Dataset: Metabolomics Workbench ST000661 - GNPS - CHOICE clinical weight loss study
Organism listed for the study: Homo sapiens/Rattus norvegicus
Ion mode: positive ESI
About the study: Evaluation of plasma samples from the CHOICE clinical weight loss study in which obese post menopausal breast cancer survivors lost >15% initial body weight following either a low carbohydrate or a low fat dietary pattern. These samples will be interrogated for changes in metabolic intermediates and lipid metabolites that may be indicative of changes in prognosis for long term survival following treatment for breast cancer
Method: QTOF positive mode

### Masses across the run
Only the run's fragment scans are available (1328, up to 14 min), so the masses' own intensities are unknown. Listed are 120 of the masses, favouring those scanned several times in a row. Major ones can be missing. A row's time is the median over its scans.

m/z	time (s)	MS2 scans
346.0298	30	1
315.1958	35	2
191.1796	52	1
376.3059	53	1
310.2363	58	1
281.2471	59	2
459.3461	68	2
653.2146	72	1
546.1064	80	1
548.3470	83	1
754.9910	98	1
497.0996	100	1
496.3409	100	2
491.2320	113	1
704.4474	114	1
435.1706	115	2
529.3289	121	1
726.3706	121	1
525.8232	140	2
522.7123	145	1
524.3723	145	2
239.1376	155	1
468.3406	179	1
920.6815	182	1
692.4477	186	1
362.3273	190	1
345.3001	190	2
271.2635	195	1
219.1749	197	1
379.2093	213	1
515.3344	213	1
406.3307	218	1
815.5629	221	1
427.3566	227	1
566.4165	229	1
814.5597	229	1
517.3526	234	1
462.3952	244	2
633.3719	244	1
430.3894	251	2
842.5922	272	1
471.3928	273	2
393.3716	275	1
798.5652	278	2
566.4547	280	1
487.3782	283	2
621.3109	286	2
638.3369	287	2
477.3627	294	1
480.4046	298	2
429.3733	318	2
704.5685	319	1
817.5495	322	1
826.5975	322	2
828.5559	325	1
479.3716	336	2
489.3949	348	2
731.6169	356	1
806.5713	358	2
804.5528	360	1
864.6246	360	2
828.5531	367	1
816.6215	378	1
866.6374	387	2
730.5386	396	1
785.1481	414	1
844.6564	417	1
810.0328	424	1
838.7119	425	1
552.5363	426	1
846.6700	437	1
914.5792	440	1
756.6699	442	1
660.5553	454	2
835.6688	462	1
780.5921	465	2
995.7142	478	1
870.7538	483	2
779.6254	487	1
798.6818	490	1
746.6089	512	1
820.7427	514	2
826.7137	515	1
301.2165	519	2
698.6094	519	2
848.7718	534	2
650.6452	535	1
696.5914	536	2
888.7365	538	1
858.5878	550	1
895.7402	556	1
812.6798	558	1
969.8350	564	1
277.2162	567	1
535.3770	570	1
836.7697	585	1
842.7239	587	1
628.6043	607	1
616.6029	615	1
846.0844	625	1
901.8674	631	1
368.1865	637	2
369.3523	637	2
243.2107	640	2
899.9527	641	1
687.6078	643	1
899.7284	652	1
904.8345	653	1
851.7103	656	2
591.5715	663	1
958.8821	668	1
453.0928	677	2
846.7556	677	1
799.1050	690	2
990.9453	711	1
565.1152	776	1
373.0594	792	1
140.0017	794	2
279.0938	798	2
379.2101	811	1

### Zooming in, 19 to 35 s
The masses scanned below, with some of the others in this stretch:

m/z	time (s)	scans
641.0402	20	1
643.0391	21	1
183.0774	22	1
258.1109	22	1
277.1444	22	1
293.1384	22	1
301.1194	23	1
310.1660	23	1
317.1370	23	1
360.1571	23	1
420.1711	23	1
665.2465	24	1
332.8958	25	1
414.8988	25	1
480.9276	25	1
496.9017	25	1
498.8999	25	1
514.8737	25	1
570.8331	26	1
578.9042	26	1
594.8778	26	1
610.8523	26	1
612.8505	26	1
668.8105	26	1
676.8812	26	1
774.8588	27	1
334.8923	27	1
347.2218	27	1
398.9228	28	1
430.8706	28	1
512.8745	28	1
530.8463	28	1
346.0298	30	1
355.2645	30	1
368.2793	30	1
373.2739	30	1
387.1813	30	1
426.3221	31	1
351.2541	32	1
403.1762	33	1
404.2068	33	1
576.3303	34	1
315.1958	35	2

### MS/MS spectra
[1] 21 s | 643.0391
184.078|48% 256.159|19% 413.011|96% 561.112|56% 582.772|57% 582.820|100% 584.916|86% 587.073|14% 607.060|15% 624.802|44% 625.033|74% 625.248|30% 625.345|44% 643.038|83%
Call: Losses from the precursor: HCl to 607.060. Formula: undetermined. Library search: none.

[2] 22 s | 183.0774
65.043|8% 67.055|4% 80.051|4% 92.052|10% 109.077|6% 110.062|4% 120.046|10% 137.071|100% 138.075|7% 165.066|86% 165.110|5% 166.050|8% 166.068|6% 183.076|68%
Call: Losses from the precursor: H2O to 165.066, CH2O2 to 137.071. Tentative formulas, best first: C8H11N2O3+, score 0.96. If right, neutral C8H10N2O3, [M+H]+. If C8H11N2O3+: fragment formulas: 166.050 C8H8NO3+, 165.066 C8H9N2O2+, 137.071 C7H9N2O+. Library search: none.

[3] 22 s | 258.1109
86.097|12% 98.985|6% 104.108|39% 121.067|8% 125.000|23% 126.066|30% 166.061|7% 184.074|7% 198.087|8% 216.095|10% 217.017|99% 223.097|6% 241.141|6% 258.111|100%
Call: Ion formula probably C8H21NO6P+. The call may need more than this one scan.

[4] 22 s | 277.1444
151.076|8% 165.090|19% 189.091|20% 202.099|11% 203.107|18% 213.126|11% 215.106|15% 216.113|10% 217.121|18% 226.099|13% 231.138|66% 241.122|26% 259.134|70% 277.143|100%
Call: Likely formula C16H20O4 ([M+H]+, ion C16H21O4+).
Ranked candidates: CC1=C(C)C(=O)C(CCC2(C)CCC(=O)O2)=C(C)C1=O as [M+H]+, p=21% | CC(=CCC1=C(C)C(=O)C(C)=C(C)C1=O)CCC(=O)O as [M+H]+, p=16% | Tocopheronic acid, CC1=C(C)C(=O)C(CCC(C)(O)CCC(=O)O)=C(C)C1=O as [M+H-H2O]+, p=7% | not listed, p=56%
Peak assignments: 151.076: C9H11O2+ loss of C7H10O2 | 165.090: C10H13O2+ loss of C6H8O2 | 189.091: C12H13O2+ loss of C4H8O2 | 202.099: C13H14O2+• | 203.107: C13H15O2+ loss of C3H6O2 | 213.126: C15H17O+ loss of CH2O2 + H2O | 215.106: C14H15O2+ loss of C2H6O2 | 216.113: C14H16O2+• | 217.121: C14H17O2+ loss of C2H4O2 | 226.099: C15H14O2+• | 231.138: C15H19O2+ loss of CH2O2 | 241.122: C16H17O2+ loss of 2 H2O | 259.134: C16H19O3+ loss of H2O | 277.143: precursor

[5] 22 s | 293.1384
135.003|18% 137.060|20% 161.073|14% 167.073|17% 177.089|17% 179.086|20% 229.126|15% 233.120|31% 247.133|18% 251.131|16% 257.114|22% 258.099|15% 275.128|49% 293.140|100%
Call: The ion is C16H21O5+.

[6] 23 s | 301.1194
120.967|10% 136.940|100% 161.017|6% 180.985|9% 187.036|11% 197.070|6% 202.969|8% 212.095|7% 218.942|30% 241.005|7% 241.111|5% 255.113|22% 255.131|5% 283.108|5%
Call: Ion formula probably C16H17N2O4+. Possibly formed in the source.

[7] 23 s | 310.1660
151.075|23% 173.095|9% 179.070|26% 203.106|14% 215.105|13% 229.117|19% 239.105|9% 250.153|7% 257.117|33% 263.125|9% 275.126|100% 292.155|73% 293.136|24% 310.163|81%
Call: Ion formula probably C16H24NO5+.
Peak assignments: 151.075: C9H11O2+ loss of C7H13NO3 | 179.070: C10H11O3+ loss of C6H13NO2 | 203.106: C13H15O2+ loss of C3H9NO3 | 257.117: C16H17O3+ loss of 2 H2O + NH3 | 292.155: C16H22NO4+ loss of H2O | 310.163: precursor

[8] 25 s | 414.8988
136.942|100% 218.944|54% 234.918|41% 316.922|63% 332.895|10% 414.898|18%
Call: Likely inorganic or metal-containing ion.

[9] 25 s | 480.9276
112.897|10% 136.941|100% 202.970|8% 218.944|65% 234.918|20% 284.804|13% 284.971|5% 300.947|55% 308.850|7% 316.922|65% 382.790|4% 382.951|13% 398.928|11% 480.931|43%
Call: Likely inorganic or metal-containing ion.

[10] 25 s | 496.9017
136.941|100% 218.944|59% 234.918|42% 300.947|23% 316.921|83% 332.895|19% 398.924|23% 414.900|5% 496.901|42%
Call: Likely inorganic or metal-containing ion.

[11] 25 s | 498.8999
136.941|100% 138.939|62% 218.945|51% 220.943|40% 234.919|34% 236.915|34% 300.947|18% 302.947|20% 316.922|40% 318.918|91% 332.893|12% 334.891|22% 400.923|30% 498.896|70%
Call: Likely salt cluster ion.

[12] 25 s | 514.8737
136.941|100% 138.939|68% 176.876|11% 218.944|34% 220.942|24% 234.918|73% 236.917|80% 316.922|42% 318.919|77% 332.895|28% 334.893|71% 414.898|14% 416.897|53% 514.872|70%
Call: Likely inorganic or metal-containing ion.

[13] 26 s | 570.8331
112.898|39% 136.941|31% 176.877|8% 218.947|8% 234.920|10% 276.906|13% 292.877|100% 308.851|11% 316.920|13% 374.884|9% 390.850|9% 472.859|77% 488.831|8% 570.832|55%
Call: Likely inorganic or metal-containing ion.

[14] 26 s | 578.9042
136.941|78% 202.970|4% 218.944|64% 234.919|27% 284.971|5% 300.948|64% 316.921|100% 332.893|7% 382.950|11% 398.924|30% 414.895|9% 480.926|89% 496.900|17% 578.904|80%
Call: Likely inorganic or metal-containing ion.

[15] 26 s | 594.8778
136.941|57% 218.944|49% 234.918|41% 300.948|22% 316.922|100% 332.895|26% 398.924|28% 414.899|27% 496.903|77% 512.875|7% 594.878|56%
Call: Likely inorganic or metal-containing ion.

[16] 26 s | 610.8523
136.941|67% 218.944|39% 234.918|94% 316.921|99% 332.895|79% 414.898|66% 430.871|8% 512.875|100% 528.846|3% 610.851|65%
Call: Likely inorganic or metal-containing ion.

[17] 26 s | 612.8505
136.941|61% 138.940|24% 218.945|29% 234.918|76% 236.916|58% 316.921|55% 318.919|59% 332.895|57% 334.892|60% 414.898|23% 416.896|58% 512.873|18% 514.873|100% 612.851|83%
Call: Likely inorganic or metal-containing ion.

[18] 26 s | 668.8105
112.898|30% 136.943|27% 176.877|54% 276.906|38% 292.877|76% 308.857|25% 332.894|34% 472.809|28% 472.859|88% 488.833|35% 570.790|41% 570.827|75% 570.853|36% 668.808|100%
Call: Likely inorganic or metal-containing ion. This scan alone may not settle the call.

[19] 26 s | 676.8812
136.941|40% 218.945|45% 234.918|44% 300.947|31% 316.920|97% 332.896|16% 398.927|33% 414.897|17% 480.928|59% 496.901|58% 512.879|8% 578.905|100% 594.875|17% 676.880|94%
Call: Likely inorganic or metal-containing ion.

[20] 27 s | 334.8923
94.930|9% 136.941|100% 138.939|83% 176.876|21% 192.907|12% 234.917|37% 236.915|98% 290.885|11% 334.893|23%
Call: Likely inorganic or metal-containing ion.

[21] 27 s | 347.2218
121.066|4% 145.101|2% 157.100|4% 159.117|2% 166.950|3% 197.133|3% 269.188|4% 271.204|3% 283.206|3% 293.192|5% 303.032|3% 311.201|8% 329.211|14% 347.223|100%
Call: The ion is C21H31O4+.
Ranked candidates for C21H30O4 [M+H]+: 21-Deoxycortisol, CC(=O)C1(O)CCC2C3CCC4=CC(=O)CCC4(C)C3C(O)CC21C, p=12% | Corticosterone, CC12CCC(=O)C=C1CCC1C2C(O)CC2(C)C(C(=O)CO)CCC12, p=12% | not listed, p=76%
Peak assignments: 145.101: C11H13+ | 159.117: C12H15+ loss of C9H16O4 | 197.133: C15H17+ loss of C6H14O4 | 271.204: C19H27O+ loss of C2H4O3 | 283.206: C20H27O+ loss of CH2O2 + H2O | 293.192: C21H25O+ loss of 3 H2O | 311.201: C21H27O2+ loss of 2 H2O | 329.211: C21H29O3+ loss of H2O | 347.223: precursor

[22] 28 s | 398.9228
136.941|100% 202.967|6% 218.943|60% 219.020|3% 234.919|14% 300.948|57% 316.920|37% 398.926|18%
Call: Likely inorganic or metal-containing ion.

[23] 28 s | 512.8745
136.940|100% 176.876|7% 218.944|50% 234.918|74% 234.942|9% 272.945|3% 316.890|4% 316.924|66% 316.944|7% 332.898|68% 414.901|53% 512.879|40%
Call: Likely inorganic or metal-containing ion.

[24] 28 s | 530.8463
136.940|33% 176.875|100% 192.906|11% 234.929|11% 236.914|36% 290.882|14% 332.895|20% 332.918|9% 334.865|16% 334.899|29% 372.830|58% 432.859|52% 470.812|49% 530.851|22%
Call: Likely inorganic or metal-containing ion.

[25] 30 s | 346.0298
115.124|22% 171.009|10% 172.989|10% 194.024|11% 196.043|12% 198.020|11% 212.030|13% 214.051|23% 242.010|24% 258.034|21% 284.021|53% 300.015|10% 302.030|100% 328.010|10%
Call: Fragments with one fitting formula: 115.124 C6H15N2+. Formula: undetermined. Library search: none.

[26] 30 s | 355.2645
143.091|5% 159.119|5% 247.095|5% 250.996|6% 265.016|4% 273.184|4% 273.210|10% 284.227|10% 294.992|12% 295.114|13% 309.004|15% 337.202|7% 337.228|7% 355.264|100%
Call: Ion formula probably C24H35O2+. This scan alone may not settle the call.

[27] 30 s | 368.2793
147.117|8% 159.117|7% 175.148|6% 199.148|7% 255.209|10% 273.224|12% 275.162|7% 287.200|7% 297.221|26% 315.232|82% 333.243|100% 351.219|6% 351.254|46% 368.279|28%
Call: Likely formula C21H34O4 ([M+NH4]+, ion C21H38NO4+). Likely class: Steroids and steroid derivatives.
Peak assignments: 147.117: C11H15+ | 159.117: C12H15+ | 175.148: C13H19+ loss of C8H19NO4 | 199.148: C15H19+ | 287.200: C19H27O2+ | 297.221: C21H29O+ | 315.232: C21H31O2+ loss of 2 H2O + NH3 | 333.243: C21H33O3+ loss of H2O + NH3 | 351.254: C21H35O4+ loss of NH3 | 368.279: precursor

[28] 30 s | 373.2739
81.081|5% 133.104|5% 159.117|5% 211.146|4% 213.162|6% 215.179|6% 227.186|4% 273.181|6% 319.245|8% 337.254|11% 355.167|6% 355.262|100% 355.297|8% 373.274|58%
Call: Likely formula C24H36O3 ([M+H]+, ion C24H37O3+). Likely class: Steroids and steroid derivatives.
Peak assignments: 159.117: C12H15+ | 215.179: C16H23+ loss of C8H14O3 | 337.254: C24H33O+ loss of 2 H2O | 355.262: C24H35O2+ loss of H2O | 373.274: precursor

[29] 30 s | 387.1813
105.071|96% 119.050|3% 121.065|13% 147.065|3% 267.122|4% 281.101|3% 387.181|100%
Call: The ion is C22H27O6+.
Peak assignments: 105.071: C8H9+ | 121.065: C8H9O+ | 267.122: C14H19O5+ loss of C8H8O | 387.181: precursor

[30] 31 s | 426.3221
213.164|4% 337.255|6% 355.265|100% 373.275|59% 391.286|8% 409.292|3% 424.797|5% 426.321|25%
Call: [M+NH4]+ of C24H40O5; best candidate, uncertain: cholic acid, CC(CCC(=O)O)C1CCC2C3C(O)CC4CC(O)CCC4(C)C3CC(O)C12C. Likely class: Steroids and steroid derivatives.
Ranked candidates for C24H40O5 [M+NH4]+: cholic acid, CC(CCC(=O)O)C1CCC2C3C(O)CC4CC(O)CCC4(C)C3CC(O)C12C, p=64% | avicholic acid, CC(CCC(=O)O)C1C(O)CC2C3C(O)CC4CC(O)CCC4(C)C3CCC21C, p=4% | not listed, p=32%
Peak assignments: 213.164: C16H21+ | 337.255: C24H33O+ | 355.265: C24H35O2+ | 373.275: C24H37O3+ loss of 2 H2O + NH3 | 391.286: C24H39O4+ loss of H2O + NH3 | 426.321: precursor

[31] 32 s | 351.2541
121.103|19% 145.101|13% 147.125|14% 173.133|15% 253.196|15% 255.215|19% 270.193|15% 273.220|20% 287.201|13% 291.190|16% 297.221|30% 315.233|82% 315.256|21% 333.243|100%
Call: Appears at about the same time as scan 27, and the two masses fit one molecule, C21H34O4, as [M+NH4]+ there and [M+H]+ here. The ion is then C21H35O4+.
Peak assignments: 145.101: C11H13+ | 173.133: C13H17+ loss of C8H18O4 | 253.196: C19H25+ | 273.220: C19H29O+ loss of C2H6O3 | 287.201: C19H27O2+ | 297.221: C21H29O+ loss of 3 H2O | 315.233: C21H31O2+ loss of 2 H2O | 333.243: C21H33O3+ loss of H2O

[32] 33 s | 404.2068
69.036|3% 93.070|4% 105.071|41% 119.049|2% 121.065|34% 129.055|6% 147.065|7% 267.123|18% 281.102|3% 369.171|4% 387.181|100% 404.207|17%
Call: Likely formula C22H26O6 ([M+NH4]+, ion C22H30NO6+).
Ranked candidates for C22H26O6 [M+NH4]+: Cc1ccc(C2OC3COC(c4ccc(C)cc4)OC3C(C(O)CO)O2)cc1, p=47% | Cc1cccc(C2OC3COC(c4cccc(C)c4)OC3C(C(O)CO)O2)c1, p=6% | Cc1ccccc1C1OC2COC(c3ccccc3C)OC2C(C(O)CO)O1, p=5% | Cc1ccc(C2OCC(C3OC(c4ccc(C)cc4)OC3C(O)CO)O2)cc1, p=4% | not listed, p=38%
Peak assignments: 105.071: C8H9+ | 121.065: C8H9O+ | 129.055: C6H9O3+ | 147.065: C6H11O4+ | 267.123: C14H19O5+ loss of C8H11NO | 387.181: C22H27O6+ loss of NH3 | 404.207: precursor

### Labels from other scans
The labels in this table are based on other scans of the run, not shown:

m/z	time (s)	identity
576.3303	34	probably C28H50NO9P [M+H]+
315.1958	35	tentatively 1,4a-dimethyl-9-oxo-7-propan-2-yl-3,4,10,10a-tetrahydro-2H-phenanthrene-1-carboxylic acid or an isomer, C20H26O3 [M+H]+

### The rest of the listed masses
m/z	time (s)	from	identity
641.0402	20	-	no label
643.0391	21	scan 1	no label
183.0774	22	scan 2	no label
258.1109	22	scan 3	tentatively C8H21NO6P+
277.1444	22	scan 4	probably C16H20O4 [M+H]+
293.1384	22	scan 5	probably C16H21O5+
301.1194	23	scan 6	tentatively C16H17N2O4+
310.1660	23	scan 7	tentatively C16H24NO5+
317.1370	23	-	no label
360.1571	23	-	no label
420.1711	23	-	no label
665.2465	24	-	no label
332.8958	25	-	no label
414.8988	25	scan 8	probably an inorganic or metal-containing ion
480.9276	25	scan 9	probably an inorganic or metal-containing ion
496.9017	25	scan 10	probably an inorganic or metal-containing ion
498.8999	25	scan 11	probably a salt cluster ion
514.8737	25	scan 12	probably an inorganic or metal-containing ion
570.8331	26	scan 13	probably an inorganic or metal-containing ion
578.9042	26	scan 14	probably an inorganic or metal-containing ion
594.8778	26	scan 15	probably an inorganic or metal-containing ion
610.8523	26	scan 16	probably an inorganic or metal-containing ion
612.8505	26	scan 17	probably an inorganic or metal-containing ion
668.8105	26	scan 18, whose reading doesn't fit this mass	no label
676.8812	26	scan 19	probably an inorganic or metal-containing ion
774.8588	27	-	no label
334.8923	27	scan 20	probably an inorganic or metal-containing ion
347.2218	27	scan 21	C21H31O4+
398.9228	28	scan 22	probably an inorganic or metal-containing ion
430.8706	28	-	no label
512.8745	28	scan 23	probably an inorganic or metal-containing ion
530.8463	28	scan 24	probably an inorganic or metal-containing ion
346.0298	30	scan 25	no label
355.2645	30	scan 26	tentatively C24H35O2+
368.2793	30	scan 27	probably C21H34O4 [M+NH4]+
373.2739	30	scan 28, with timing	probably [M+H-2H2O]+ of the molecule that gives 426.3221 (tentatively cholic acid)
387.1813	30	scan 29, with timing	probably [M+H]+ of the molecule that gives 404.2068 (C22H26O6)
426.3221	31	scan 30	tentatively cholic acid, C24H40O5 [M+NH4]+
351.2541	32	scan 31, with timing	probably [M+H]+ of the molecule that gives 368.2793 (C21H34O4)
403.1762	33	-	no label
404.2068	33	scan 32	probably C22H26O6 [M+NH4]+

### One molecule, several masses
- At 30 s, 2 masses probably come from one molecule, C21H34O4: 368.2793 [M+NH4]+ and 351.2541 [M+H]+.
- At 31 s, 2 masses probably come from one molecule, tentatively cholic acid (C24H40O5): 426.3221 [M+NH4]+ and 373.2739 [M+H-2H2O]+.
- At 33 s, 2 masses probably come from one molecule, C22H26O6: 404.2068 [M+NH4]+ and 387.1813 [M+H]+.